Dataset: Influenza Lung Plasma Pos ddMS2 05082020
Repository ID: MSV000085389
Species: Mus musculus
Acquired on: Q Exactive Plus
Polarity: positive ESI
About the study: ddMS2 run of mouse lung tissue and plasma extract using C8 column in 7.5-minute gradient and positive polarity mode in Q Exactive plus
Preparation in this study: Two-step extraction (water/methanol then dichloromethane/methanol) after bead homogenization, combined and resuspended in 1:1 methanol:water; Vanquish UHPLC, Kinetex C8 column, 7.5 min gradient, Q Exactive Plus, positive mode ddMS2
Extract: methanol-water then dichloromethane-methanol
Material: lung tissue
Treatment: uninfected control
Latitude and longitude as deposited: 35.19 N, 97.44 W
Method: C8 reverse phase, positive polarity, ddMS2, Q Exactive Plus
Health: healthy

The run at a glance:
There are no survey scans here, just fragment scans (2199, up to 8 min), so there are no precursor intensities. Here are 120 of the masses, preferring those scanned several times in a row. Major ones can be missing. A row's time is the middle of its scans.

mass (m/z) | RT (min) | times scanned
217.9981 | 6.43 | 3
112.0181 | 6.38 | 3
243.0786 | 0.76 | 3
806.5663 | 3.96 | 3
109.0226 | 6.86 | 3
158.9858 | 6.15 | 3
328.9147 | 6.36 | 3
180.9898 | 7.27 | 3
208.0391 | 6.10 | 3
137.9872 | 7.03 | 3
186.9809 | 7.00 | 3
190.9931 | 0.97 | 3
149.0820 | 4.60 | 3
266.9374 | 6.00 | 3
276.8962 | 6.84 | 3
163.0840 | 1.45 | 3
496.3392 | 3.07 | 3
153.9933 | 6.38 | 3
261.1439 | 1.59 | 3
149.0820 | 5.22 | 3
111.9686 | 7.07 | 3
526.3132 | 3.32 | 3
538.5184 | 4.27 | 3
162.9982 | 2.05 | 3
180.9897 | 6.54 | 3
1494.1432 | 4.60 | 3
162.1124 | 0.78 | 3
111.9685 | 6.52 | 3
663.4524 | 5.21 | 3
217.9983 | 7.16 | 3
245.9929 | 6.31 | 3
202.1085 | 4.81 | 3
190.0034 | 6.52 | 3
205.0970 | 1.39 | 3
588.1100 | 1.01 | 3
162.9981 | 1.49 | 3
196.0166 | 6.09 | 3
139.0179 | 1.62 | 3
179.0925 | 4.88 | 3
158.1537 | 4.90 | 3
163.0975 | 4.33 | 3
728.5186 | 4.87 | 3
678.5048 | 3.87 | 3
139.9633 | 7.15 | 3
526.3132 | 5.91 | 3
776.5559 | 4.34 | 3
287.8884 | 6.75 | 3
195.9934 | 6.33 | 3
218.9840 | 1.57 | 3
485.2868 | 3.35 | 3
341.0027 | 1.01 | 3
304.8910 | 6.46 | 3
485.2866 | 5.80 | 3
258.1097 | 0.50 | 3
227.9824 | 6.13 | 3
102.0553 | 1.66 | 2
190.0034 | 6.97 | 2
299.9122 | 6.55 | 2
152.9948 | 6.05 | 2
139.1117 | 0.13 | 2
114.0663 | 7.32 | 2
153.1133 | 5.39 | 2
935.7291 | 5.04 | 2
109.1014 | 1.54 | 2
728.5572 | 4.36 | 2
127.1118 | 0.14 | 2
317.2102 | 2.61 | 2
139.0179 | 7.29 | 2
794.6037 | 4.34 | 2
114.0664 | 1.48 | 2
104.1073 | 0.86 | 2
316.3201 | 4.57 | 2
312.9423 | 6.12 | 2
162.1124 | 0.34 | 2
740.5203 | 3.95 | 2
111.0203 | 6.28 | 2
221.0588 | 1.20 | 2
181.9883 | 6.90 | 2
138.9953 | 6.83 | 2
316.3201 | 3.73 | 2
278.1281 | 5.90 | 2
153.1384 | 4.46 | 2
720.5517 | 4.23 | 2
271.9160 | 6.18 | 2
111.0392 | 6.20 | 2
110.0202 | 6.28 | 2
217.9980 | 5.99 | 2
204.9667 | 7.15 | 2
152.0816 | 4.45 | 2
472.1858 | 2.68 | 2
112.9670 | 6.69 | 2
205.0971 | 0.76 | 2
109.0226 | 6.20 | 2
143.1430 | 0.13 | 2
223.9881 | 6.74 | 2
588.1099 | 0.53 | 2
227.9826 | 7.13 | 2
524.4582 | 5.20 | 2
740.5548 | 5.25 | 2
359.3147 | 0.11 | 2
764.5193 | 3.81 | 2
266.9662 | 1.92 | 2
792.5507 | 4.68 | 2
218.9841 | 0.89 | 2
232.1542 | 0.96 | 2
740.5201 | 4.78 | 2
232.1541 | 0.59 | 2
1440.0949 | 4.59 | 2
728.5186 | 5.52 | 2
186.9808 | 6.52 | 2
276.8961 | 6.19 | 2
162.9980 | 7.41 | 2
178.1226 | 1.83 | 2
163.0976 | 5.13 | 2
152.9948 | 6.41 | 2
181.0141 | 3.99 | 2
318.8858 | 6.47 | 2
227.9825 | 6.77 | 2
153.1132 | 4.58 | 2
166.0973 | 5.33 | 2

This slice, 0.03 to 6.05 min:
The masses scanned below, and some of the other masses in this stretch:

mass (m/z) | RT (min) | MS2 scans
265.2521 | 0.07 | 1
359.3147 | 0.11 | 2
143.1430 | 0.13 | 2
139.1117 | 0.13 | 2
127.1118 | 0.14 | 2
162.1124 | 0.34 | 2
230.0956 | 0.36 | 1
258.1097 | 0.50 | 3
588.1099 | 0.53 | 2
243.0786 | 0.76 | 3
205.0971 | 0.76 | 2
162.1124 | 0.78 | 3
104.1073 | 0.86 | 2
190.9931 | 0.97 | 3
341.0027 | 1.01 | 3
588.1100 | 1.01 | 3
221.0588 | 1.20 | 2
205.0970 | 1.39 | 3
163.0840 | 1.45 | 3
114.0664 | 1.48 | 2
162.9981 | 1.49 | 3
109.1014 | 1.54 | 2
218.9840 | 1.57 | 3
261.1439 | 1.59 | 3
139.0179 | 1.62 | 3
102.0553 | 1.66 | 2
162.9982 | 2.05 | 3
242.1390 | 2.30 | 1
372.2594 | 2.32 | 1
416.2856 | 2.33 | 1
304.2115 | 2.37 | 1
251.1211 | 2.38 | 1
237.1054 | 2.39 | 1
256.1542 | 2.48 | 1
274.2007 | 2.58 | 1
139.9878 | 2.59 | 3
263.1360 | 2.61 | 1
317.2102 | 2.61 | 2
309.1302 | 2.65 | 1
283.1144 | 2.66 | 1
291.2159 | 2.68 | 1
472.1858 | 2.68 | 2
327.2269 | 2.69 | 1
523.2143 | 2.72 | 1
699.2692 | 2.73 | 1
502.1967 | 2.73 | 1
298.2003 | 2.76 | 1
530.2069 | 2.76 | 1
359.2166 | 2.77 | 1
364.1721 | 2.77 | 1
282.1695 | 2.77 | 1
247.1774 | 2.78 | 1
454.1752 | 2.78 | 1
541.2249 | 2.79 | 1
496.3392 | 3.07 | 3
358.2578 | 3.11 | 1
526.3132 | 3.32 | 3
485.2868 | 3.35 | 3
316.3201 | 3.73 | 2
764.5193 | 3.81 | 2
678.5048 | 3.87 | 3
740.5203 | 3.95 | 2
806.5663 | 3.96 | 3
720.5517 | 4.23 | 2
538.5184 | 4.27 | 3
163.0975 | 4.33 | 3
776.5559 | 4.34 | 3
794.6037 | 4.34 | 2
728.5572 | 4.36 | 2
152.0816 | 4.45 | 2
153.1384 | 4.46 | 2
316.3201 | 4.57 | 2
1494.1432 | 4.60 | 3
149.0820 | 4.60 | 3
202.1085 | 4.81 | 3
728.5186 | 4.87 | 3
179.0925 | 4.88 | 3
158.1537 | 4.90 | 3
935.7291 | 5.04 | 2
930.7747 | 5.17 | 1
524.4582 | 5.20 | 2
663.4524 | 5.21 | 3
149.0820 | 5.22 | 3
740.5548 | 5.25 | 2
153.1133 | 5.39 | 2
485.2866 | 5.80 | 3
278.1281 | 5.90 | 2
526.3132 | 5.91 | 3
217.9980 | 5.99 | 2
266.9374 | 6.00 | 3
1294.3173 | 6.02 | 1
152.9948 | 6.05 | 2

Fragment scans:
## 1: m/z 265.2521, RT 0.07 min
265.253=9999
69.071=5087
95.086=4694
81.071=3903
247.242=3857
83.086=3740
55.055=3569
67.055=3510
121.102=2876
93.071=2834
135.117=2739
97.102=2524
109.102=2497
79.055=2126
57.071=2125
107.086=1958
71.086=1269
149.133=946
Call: Ion formula C18H33O+; adduct and structure open. (p = 1.00). Class: Fatty Acyls.
Fragment ions: 55.055: C4H7+; 57.071: C4H9+; 67.055: C5H7+; 69.071: C5H9+; 71.086: C5H11+; 79.055: C6H7+; 81.071: C6H9+; 83.086: C6H11+; 93.071: C7H9+; 95.086: C7H11+; 97.102: C7H13+; 107.086: C8H11+; 109.102: C8H13+; 121.102: C9H13+; 135.117: C10H15+; 149.133: C11H17+; 247.242: C18H31+ (H2O lost); 265.253: C18H33O+ precursor

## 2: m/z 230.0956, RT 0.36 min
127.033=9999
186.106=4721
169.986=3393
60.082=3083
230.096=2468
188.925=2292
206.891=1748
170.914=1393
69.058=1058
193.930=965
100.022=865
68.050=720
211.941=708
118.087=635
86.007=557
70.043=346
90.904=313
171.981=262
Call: Ion formula C9H16N3O2S+; adduct and structure open. (p = 1.00). Class: Carboxylic acids and derivatives.
Fragment ions: 60.082: C3H10N+; 68.050: C4H6N+; 86.007: C3H4NS+; 100.022: C4H6NS+; 118.087: C5H12NO2+; 127.033: C5H7N2S+; 186.106: C8H16N3S+ (CO2 lost); 230.096: C9H16N3O2S+ precursor

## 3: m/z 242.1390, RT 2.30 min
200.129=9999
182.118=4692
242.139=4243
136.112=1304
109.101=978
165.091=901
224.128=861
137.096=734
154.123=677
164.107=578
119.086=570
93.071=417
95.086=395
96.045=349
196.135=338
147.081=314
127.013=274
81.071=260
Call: Likely formula C12H19NO4 ([M+H]+, ion C12H20NO4+). (p = 0.74).
Fragment ions: 93.071: C7H9+; 109.101: C8H13+; 119.086: C9H11+; 136.112: C9H14N+; 137.096: C9H13O+; 154.123: C9H16NO+ (C3H4O3 lost); 164.107: C10H14NO+ (C2H6O3 lost); 165.091: C10H13O2+ (C2H7NO2 lost); 182.118: C10H16NO2+ (C2H4O2 lost); 200.129: C10H18NO3+ (C2H2O lost); 224.128: C12H18NO3+ (H2O lost); 242.139: C12H20NO4+ precursor

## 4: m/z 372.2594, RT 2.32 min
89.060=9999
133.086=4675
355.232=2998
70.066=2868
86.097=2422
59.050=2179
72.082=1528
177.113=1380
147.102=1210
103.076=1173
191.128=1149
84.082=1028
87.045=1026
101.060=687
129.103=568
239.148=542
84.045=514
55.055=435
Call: Ion formula C16H38NO8+; adduct and structure open. (p = 1.00). Class: Organooxygen compounds.
Fragment ions: 55.055: C4H7+; 59.050: C3H7O+; 87.045: C4H7O2+; 89.060: C4H9O2+; 101.060: C5H9O2+; 103.076: C5H11O2+; 133.086: C6H13O3+; 147.102: C7H15O3+; 177.113: C8H17O4+; 191.128: C9H19O4+

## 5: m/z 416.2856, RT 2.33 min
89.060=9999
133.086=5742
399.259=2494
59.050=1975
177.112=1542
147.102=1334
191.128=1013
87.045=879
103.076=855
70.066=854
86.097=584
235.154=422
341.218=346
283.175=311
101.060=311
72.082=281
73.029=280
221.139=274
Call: Likely formula C18H38O9 ([M+NH4]+, ion C18H42NO9+). (p = 0.98). Class: Organooxygen compounds.
Possible structures for C18H38O9 [M+NH4]+ (probability): CC(O)COC(C)COCCOCCOCCOCCOCCOCCO (in silico) 13%; COCCOCCOCCOCCOCCOCCOCCOCCCO 5%; COCCOCCOCCOCCOCCOCCOCCOCCOC 5%; CC(CO)OCC(C)OCCOCCOCCOCCOCCOCCO (in silico) 3%; not listed 74%
Fragment ions: 59.050: C3H7O+; 87.045: C4H7O2+; 89.060: C4H9O2+; 103.076: C5H11O2+; 133.086: C6H13O3+; 147.102: C7H15O3+; 177.112: C8H17O4+; 191.128: C9H19O4+; 399.259: C18H39O9+ (NH3 lost)

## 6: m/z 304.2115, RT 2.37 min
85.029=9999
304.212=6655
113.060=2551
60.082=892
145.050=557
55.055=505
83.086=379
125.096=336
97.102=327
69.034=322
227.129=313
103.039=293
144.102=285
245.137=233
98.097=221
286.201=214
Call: Level 3: CAR 8:0;O | C15H29NO5 | [M+H]+.
Fragment ions: 55.055: C4H7+; 60.082: C3H10N+; 85.029: C4H5O2+; 113.060: C6H9O2+; 145.050: C6H9O4+; 304.212: C15H30NO5+ precursor

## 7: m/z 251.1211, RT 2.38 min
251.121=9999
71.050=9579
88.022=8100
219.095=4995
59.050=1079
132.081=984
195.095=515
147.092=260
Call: Ion C13H19N2OS+; neutral C13H18N2OS, RDBE 6; structure open.
Fragment ions: 59.050: C3H7O+; 71.050: C4H7O+; 88.022: C3H6NS+; 132.081: C9H10N+; 195.095: C10H15N2S+ (C3H4O lost); 219.095: C12H15N2S+ (CH4O lost); 251.121: C13H19N2OS+ precursor

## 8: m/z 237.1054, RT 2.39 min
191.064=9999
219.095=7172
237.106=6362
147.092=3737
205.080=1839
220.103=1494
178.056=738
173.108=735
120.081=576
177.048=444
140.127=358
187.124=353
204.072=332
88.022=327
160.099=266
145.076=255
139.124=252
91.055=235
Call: Ion C12H17N2OS+; neutral C12H16N2OS, RDBE 6; structure open.
Fragment ions: 120.081: C8H10N+; 147.092: C9H11N2+ (C3H6OS lost); 173.108: C11H13N2+ (CH4OS lost); 177.048: C9H9N2S+ (C3H8O lost); 191.064: C10H11N2S+ (C2H6O lost); 205.080: C11H13N2S+ (CH4O lost); 219.095: C12H15N2S+ (H2O lost); 220.103: C12H16N2S+•; 237.106: C12H17N2OS+ precursor

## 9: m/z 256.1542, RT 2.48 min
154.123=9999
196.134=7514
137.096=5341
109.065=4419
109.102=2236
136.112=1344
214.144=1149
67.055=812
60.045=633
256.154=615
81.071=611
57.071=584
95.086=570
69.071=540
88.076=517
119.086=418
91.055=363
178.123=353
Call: Ion formula C13H22NO4+; adduct and structure open. (p = 0.99).
Fragment ions: 57.071: C4H9+; 60.045: C2H6NO+; 67.055: C5H7+; 69.071: C5H9+; 81.071: C6H9+; 88.076: C4H10NO+; 95.086: C7H11+; 109.065: C7H9O+; 109.102: C8H13+; 119.086: C9H11+; 136.112: C9H14N+; 137.096: C9H13O+; 154.123: C9H16NO+; 196.134: C11H18NO2+ (C2H4O2 lost); 214.144: C11H20NO3+ (C2H2O lost); 256.154: C13H22NO4+ precursor

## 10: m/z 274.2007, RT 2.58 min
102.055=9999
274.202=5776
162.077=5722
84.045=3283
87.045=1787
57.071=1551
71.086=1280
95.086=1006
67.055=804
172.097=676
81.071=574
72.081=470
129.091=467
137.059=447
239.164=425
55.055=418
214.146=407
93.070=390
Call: Likely formula C14H27NO4 ([M+H]+, ion C14H28NO4+). (p = 0.90).
Possible structures for C14H27NO4 [M+H]+ (probability): CCCCCC(CC)NC(CCCC(=O)O)C(=O)O 7%; 3-[2-carboxyethyl(octan-3-yl)amino]propanoic acid, CCCCCC(CC)N(CCC(=O)O)CCC(=O)O 7%; not listed 86%
Fragment ions: 55.055: C4H7+; 57.071: C4H9+; 67.055: C5H7+; 71.086: C5H11+; 72.081: C4H10N+; 81.071: C6H9+; 84.045: C4H6NO+; 87.045: C4H7O2+; 95.086: C7H11+; 102.055: C4H8NO2+; 129.091: C7H13O2+; 137.059: C8H9O2+; 162.077: C6H12NO4+; 172.097: C8H14NO3+; 274.202: C14H28NO4+ precursor

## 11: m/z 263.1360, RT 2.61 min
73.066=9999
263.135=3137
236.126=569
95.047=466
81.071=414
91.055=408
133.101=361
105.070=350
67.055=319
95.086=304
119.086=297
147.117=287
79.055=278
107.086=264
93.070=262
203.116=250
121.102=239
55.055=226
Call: Tentative composition C12H20N2NaO3+. Another ion of the same compound would help confirm this. (p = 0.87).
Fragment ions: 73.066: C4H9O+; 81.071: C6H9+; 91.055: C7H7+; 95.047: C4H8NaO+; 236.126: C11H19NNaO3+ (HCN lost); 263.135: C12H20N2NaO3+ precursor

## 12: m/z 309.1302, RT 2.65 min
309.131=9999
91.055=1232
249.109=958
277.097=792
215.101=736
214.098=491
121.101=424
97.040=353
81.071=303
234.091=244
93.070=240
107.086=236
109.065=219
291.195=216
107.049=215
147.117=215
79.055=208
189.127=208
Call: Likely formula C14H22O6 ([M+Na]+, ion C14H22NaO6+). (p = 0.91).
Fragment ions: 79.055: C6H7+; 81.071: C6H9+; 91.055: C7H7+; 93.070: C7H9+; 107.049: C7H7O+; 107.086: C8H11+; 109.065: C7H9O+; 121.101: C9H13+; 147.117: C11H15+; 189.127: C13H17O+; 309.131: C14H22NaO6+ precursor

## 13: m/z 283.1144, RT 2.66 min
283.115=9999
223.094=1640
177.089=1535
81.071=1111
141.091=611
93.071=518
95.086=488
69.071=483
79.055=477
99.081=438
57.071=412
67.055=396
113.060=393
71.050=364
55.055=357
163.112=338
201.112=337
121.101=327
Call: Likely formula C12H20O6 ([M+Na]+, ion C12H20NaO6+). (p = 0.98).
Fragment ions: 55.055: C4H7+; 57.071: C4H9+; 67.055: C5H7+; 69.071: C5H9+; 71.050: C4H7O+; 79.055: C6H7+; 81.071: C6H9+; 93.071: C7H9+; 95.086: C7H11+; 99.081: C6H11O+; 113.060: C6H9O2+; 121.101: C9H13+; 141.091: C8H13O2+; 163.112: C11H15O+; 177.089: C9H14NaO2+; 223.094: C10H16NaO4+ (C2H4O2 lost); 283.115: C12H20NaO6+ precursor

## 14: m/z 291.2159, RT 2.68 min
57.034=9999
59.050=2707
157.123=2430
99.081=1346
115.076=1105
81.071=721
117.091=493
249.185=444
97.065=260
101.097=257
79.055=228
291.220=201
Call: [M+H]+ of C15H30O5; a weak lead is C=CCOCC(C)OCC(C)OCC(C)OCC(C)O or something close to it. (p = 0.51).
Possible structures for C15H30O5 [M+H]+ (probability): C=CCOCC(C)OCC(C)OCC(C)OCC(C)O 40%; 2-[2-[2-(2-prop-2-enoxypropoxy)propoxy]propoxy]propan-1-ol, C=CCOC(C)COC(C)COC(C)COC(C)CO 18%; not listed 42%
Fragment ions: 57.034: C3H5O+; 59.050: C3H7O+; 81.071: C6H9+; 99.081: C6H11O+; 115.076: C6H11O2+; 117.091: C6H13O2+; 157.123: C9H17O2+; 291.220: C15H31O5+ precursor

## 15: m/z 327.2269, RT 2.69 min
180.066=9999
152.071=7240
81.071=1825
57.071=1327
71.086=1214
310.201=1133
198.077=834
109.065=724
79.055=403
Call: Likely formula C17H27NO4 ([M+NH4]+, ion C17H31N2O4+). (p = 0.85).
Fragment ions: 57.071: C4H9+; 71.086: C5H11+; 79.055: C6H7+; 81.071: C6H9+; 109.065: C7H9O+; 152.071: C8H10NO2+; 198.077: C9H12NO4+; 310.201: C17H28NO4+ (NH3 lost)

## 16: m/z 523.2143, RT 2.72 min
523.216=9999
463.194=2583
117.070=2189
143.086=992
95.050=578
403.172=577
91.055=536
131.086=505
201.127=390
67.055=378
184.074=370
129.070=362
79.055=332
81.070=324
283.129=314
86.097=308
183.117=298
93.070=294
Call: By mass alone: 143.086 C11H11+, 131.086 C10H11+, 129.070 C10H9+, 117.070 C9H9+, 95.050 C6H7O+, 93.070 C7H9+, 91.055 C7H7+, 86.097 C5H12N+, 81.070 C6H9+, 79.055 C6H7+, 67.055 C5H7+. Formula candidates: C21H35N2O13+ 0.12.

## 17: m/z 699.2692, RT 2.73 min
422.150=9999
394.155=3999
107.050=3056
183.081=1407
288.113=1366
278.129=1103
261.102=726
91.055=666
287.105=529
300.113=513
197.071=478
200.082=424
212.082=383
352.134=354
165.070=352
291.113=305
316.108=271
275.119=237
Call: By mass alone: 107.050 C7H7O+, 91.055 C7H7+.

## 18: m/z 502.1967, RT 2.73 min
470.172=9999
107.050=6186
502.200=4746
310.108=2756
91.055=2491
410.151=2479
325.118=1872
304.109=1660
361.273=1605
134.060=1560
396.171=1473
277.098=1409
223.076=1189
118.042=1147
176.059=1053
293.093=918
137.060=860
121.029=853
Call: Likely formula C28H27N3O6 ([M+H]+, ion C28H28N3O6+). (p = 0.86).
Fragment ions: 91.055: C7H7+; 107.050: C7H7O+; 118.042: C8H6O+•; 121.029: C7H5O2+; 134.060: C8H8NO+; 137.060: C8H9O2+; 176.059: C9H8N2O2+•; 223.076: C15H11O2+; 277.098: C17H13N2O2+; 293.093: C17H13N2O3+; 304.109: C18H14N3O2+; 310.108: C18H16NO4+; 396.171: C25H22N3O2+; 410.151: C25H20N3O3+ (C3H8O3 lost); 470.172: C27H24N3O5+ (CH4O lost); 502.200: C28H28N3O6+ precursor

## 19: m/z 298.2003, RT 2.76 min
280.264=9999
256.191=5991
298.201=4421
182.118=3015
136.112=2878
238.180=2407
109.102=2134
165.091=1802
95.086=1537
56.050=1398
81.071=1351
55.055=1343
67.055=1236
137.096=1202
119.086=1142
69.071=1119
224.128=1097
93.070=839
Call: Tentative composition C16H28NO4+. A better scan would help confirm this. (p = 0.79).
Fragment ions: 55.055: C4H7+; 56.050: C3H6N+; 67.055: C5H7+; 69.071: C5H9+; 81.071: C6H9+; 93.070: C7H9+; 95.086: C7H11+; 109.102: C8H13+; 119.086: C9H11+; 136.112: C9H14N+; 137.096: C9H13O+; 165.091: C10H13O2+; 182.118: C10H16NO2+; 224.128: C12H18NO3+ (C4H10O lost); 238.180: C14H24NO2+ (C2H4O2 lost); 256.191: C14H26NO3+ (C2H2O lost); 298.201: C16H28NO4+ precursor

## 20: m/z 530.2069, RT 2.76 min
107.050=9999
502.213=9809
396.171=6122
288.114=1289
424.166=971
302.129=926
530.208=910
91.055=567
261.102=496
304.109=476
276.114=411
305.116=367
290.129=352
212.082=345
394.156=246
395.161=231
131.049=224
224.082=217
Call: By mass alone: 107.050 C7H7O+, 91.055 C7H7+. Formula candidates: C33H28N3O4+ 0.14.

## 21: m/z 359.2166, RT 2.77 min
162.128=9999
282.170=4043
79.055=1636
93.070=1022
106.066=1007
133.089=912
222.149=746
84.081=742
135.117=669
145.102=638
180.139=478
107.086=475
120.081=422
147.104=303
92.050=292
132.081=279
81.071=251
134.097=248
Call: Likely formula C17H27NO6 ([M+NH4]+, ion C17H31N2O6+). (p = 0.75).
Fragment ions: 79.055: C6H7+; 84.081: C5H10N+; 93.070: C7H9+; 106.066: C7H8N+; 107.086: C8H11+; 120.081: C8H10N+; 135.117: C10H15+; 145.102: C11H13+; 162.128: C11H16N+; 180.139: C11H18NO+; 222.149: C13H20NO2+; 282.170: C15H24NO4+ (C2H7NO2 lost)

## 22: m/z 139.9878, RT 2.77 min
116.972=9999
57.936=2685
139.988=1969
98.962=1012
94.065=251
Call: Likely inorganic or metal-containing ion. (p = 0.80)

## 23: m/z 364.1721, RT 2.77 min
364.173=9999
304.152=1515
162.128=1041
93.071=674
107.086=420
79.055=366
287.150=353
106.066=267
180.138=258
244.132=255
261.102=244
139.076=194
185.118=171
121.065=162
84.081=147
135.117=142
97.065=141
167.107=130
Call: Comes out with scan 21, and together they fit one molecule, C17H27NO6, as [M+NH4]+ there and [M+Na]+ here. The ion is then C17H27NNaO6+.
Fragment ions: 79.055: C6H7+; 84.081: C5H10N+; 93.071: C7H9+; 97.065: C6H9O+; 106.066: C7H8N+; 107.086: C8H11+; 121.065: C8H9O+; 135.117: C10H15+; 139.076: C8H11O2+; 162.128: C11H16N+; 167.107: C10H15O2+; 180.138: C11H18NO+; 185.118: C10H17O3+; 244.132: C13H19NNaO2+; 287.150: C14H23O6+ (C3H4NNa lost); 304.152: C15H23NNaO4+ (C2H4O2 lost); 364.173: C17H27NNaO6+ precursor

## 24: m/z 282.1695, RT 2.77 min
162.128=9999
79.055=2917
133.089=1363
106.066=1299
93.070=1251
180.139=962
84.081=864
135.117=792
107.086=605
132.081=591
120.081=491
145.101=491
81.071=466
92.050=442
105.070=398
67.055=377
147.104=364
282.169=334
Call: Likely formula C15H23NO4 ([M+H]+, ion C15H24NO4+). (p = 0.85). Class: Carboxylic acids and derivatives.
Fragment ions: 79.055: C6H7+; 81.071: C6H9+; 84.081: C5H10N+; 92.050: C6H6N+; 93.070: C7H9+; 106.066: C7H8N+; 107.086: C8H11+; 120.081: C8H10N+; 132.081: C9H10N+; 133.089: C9H11N+•; 135.117: C10H15+; 145.101: C11H13+; 162.128: C11H16N+; 180.139: C11H18NO+; 282.169: C15H24NO4+ precursor

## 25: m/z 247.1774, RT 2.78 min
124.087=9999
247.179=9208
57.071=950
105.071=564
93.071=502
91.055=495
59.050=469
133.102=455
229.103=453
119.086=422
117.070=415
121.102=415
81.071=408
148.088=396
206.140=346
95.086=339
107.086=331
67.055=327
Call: Likely Dicyclohexylurea, O=C(NC1CCCCC1)NC1CCCCC1 (C13H24N2O, [M+Na]+). Another ion of the same compound would help confirm this. (p = 0.80).
Fragment ions: 57.071: C4H9+; 59.050: C3H7O+; 81.071: C6H9+; 91.055: C7H7+; 93.071: C7H9+; 105.071: C8H9+; 117.070: C9H9+; 119.086: C9H11+; 121.102: C9H13+; 133.102: C10H13+; 247.179: C13H24N2NaO+ precursor

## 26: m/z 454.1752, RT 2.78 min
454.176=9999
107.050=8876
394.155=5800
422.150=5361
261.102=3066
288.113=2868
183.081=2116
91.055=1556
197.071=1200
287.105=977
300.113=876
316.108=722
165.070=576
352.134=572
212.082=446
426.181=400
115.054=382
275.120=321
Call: Likely formula C27H23N3O4 ([M+H]+, ion C27H24N3O4+). (p = 0.82).
Possible structures for C27H23N3O4 [M+H]+ (probability): COC1(Cc2ccc(O)cc2)N=C2C(Cc3ccccc3)=NC(c3ccc(O)cc3)=CN2C1=O (in silico) 20%; not listed 80%
Fragment ions: 91.055: C7H7+; 107.050: C7H7O+; 115.054: C9H7+; 165.070: C13H9+; 183.081: C13H11O+; 197.071: C12H9N2O+; 261.102: C17H13N2O+; 287.105: C15H15N2O4+; 288.113: C18H14N3O+; 352.134: C24H18NO2+; 394.155: C25H20N3O2+ (C2H4O2 lost); 454.176: C27H24N3O4+ precursor

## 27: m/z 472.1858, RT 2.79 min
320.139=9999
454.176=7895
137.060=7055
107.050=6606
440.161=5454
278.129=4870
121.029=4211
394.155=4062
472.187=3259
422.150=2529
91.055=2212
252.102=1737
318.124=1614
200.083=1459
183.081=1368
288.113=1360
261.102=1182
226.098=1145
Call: Likely formula C27H25N3O5 ([M+H]+, ion C27H26N3O5+). (p = 0.87).
Possible structures for C27H25N3O5 [M+H]+ (probability): COC(c1ccc(O)cc1)C1(O)NC2=C(Cc3ccccc3)NC(c3ccc(O)cc3)=CN2C1=O (in silico) 13%; not listed 87%
Fragment ions: 91.055: C7H7+; 107.050: C7H7O+; 121.029: C7H5O2+; 137.060: C8H9O2+; 183.081: C13H11O+; 200.083: C11H10N3O+; 226.098: C13H12N3O+; 252.102: C16H14NO2+; 261.102: C17H13N2O+; 278.129: C17H16N3O+; 288.113: C18H14N3O+; 318.124: C16H18N2O5+•; 320.139: C19H18N3O2+; 394.155: C25H20N3O2+ (C2H6O3 lost); 422.150: C26H20N3O3+; 440.161: C26H22N3O4+ (CH4O lost); 454.176: C27H24N3O4+ (H2O lost); 472.187: C27H26N3O5+ precursor

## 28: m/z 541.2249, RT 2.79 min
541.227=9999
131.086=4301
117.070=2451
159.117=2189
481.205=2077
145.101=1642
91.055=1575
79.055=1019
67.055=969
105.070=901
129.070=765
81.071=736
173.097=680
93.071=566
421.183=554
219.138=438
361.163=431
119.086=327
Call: Likely formula C24H38O12 ([M+Na]+, ion C24H38NaO12+). (p = 0.73).
Possible structures for C24H38O12 [M+Na]+ (probability): (3,5,7,9,11-pentaacetyloxy-10-methylundecyl) acetate, CC(=O)OCCC(CC(CC(CC(OC(C)=O)C(C)COC(C)=O)OC(C)=O)OC(C)=O)OC(C)=O 13%; CC(=O)OCCC(CC(CC(CC(CC(C)OC(C)=O)OC(C)=O)OC(C)=O)OC(C)=O)OC(C)=O (in silico) 9%; not listed 78%
Fragment ions: 67.055: C5H7+; 79.055: C6H7+; 81.071: C6H9+; 91.055: C7H7+; 93.071: C7H9+; 105.070: C8H9+; 117.070: C9H9+; 119.086: C9H11+; 129.070: C10H9+; 131.086: C10H11+; 145.101: C11H13+; 159.117: C12H15+; 173.097: C12H13O+; 219.138: C14H19O2+; 361.163: C18H26NaO6+; 481.205: C22H34NaO10+ (C2H4O2 lost); 541.227: C24H38NaO12+ precursor

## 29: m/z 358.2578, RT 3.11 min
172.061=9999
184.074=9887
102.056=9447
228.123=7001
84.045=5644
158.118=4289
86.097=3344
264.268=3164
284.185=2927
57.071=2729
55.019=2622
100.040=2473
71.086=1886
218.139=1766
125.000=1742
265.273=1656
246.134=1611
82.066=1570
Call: By mass alone: 102.056 C4H8NO2+, 100.040 C4H6NO2+, 86.097 C5H12N+, 84.045 C4H6NO+, 82.066 C5H8N+, 71.086 C5H11+, 57.071 C4H9+, 55.019 C3H3O+.

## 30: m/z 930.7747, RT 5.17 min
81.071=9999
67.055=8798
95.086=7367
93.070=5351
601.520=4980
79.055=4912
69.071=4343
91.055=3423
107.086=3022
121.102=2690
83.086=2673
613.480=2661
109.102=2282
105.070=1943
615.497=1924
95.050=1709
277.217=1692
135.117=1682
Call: Tentative composition C57H104NO8+. (p = 0.57).
Fragment ions: 67.055: C5H7+; 69.071: C5H9+; 79.055: C6H7+; 81.071: C6H9+; 83.086: C6H11+; 91.055: C7H7+; 93.070: C7H9+; 95.050: C6H7O+; 95.086: C7H11+; 105.070: C8H9+; 107.086: C8H11+; 109.102: C8H13+; 121.102: C9H13+; 135.117: C10H15+; 277.217: C18H29O2+; 601.520: C39H69O4+

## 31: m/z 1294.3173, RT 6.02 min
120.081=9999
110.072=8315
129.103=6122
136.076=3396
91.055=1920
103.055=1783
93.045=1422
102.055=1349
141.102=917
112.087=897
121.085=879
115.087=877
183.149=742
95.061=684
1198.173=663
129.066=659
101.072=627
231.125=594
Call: By mass alone: 129.066 C5H9N2O2+, 120.081 C8H10N+, 115.087 C5H11N2O+, 112.087 C5H10N3+, 110.072 C5H8N3+, 103.055 C8H7+, 102.055 C4H8NO2+, 101.072 C4H9N2O+, 95.061 C5H7N2+, 93.045 C5H5N2+, 91.055 C7H7+.

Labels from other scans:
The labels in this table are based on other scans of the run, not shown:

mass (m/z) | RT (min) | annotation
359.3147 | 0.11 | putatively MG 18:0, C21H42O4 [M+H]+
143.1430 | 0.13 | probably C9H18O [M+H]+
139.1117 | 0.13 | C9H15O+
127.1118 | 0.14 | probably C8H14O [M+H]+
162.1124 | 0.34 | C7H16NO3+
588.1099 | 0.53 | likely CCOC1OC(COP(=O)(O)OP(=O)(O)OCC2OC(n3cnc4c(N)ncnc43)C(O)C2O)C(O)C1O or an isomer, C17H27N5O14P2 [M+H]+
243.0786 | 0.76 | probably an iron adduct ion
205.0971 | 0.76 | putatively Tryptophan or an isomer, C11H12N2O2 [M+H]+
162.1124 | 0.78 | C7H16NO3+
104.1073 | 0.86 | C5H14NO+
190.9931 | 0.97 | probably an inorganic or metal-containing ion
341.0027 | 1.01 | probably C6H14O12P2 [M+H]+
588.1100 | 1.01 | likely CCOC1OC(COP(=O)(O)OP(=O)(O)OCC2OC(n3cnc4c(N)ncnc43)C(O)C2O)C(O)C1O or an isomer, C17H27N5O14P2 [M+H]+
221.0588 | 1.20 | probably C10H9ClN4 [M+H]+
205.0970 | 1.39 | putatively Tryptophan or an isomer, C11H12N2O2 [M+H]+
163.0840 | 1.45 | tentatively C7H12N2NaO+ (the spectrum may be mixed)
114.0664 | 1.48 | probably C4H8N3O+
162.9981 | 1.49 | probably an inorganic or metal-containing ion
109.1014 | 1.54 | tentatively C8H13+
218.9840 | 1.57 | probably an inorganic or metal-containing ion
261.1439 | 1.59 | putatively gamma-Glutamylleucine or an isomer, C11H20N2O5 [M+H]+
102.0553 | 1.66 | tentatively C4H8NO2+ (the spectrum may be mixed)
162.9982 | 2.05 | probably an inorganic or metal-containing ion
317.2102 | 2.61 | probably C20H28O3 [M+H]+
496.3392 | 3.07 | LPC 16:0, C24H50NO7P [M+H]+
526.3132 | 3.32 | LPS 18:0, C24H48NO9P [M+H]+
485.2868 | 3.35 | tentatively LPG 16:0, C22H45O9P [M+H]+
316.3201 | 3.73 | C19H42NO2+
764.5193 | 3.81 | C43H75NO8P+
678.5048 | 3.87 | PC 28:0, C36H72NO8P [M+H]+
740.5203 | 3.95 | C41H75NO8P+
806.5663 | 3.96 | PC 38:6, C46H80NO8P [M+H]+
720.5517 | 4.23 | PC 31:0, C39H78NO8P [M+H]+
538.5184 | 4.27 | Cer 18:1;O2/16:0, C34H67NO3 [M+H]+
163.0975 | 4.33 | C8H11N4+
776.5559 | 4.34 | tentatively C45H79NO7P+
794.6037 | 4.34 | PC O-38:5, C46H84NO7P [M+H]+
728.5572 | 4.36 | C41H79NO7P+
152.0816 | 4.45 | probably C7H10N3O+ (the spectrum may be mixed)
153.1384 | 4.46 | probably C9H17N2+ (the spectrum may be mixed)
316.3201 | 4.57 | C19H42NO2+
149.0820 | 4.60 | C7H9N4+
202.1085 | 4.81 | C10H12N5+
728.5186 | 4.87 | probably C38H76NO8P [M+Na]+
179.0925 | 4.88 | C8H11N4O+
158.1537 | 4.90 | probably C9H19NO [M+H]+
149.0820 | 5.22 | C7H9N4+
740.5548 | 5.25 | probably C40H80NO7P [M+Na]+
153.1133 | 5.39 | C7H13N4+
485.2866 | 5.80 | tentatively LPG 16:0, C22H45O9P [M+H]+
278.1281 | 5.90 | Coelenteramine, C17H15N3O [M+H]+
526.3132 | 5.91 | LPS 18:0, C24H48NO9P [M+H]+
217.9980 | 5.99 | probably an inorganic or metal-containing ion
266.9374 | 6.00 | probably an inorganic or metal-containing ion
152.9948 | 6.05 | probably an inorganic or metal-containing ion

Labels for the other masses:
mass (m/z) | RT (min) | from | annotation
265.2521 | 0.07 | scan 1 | C18H33O+
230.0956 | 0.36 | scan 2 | C9H16N3O2S+
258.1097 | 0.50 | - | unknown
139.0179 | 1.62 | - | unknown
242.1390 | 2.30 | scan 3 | probably C12H19NO4 [M+H]+
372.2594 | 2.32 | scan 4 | C16H38NO8+
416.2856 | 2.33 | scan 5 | probably C18H38O9 [M+NH4]+
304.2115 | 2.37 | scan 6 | CAR 8:0;O, C15H29NO5 [M+H]+
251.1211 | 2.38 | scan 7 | C13H19N2OS+
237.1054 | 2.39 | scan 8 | C12H17N2OS+
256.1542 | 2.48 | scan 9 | C13H22NO4+
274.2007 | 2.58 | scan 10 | probably C14H27NO4 [M+H]+
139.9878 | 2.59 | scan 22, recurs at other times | probably an inorganic or metal-containing ion (perhaps background, or a peak's tail)
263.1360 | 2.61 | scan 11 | tentatively C12H20N2NaO3+
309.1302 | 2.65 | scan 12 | probably C14H22O6 [M+Na]+
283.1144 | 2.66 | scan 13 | probably C12H20O6 [M+Na]+
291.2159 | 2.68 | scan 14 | tentatively C=CCOCC(C)OCC(C)OCC(C)OCC(C)O or an isomer, C15H30O5 [M+H]+, usually a lab contaminant
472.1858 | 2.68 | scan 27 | probably C27H25N3O5 [M+H]+
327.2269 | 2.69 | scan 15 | probably C17H27NO4 [M+NH4]+
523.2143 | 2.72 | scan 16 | unknown
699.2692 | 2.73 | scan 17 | unknown
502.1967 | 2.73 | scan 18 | probably C28H27N3O6 [M+H]+
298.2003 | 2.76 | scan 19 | tentatively C16H28NO4+
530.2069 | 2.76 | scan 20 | unknown
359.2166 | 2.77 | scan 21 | probably C17H27NO6 [M+NH4]+
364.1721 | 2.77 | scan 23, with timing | probably [M+Na]+ of the molecule that gives 359.2166 (C17H27NO6)
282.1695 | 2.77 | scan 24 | probably C15H23NO4 [M+H]+
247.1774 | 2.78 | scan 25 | likely Dicyclohexylurea, C13H24N2O [M+Na]+, usually a lab contaminant
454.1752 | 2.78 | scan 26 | probably C27H23N3O4 [M+H]+
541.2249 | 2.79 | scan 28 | probably C24H38O12 [M+Na]+
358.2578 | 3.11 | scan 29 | unknown
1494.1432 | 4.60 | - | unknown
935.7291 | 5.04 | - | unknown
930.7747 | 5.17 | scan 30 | tentatively C57H104NO8+
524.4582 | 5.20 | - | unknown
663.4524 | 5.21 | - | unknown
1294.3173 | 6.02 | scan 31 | unknown

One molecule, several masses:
- At 2.77 min, 2 masses probably come from one molecule, C17H27NO6: 359.2166 [M+NH4]+ and 364.1721 [M+Na]+.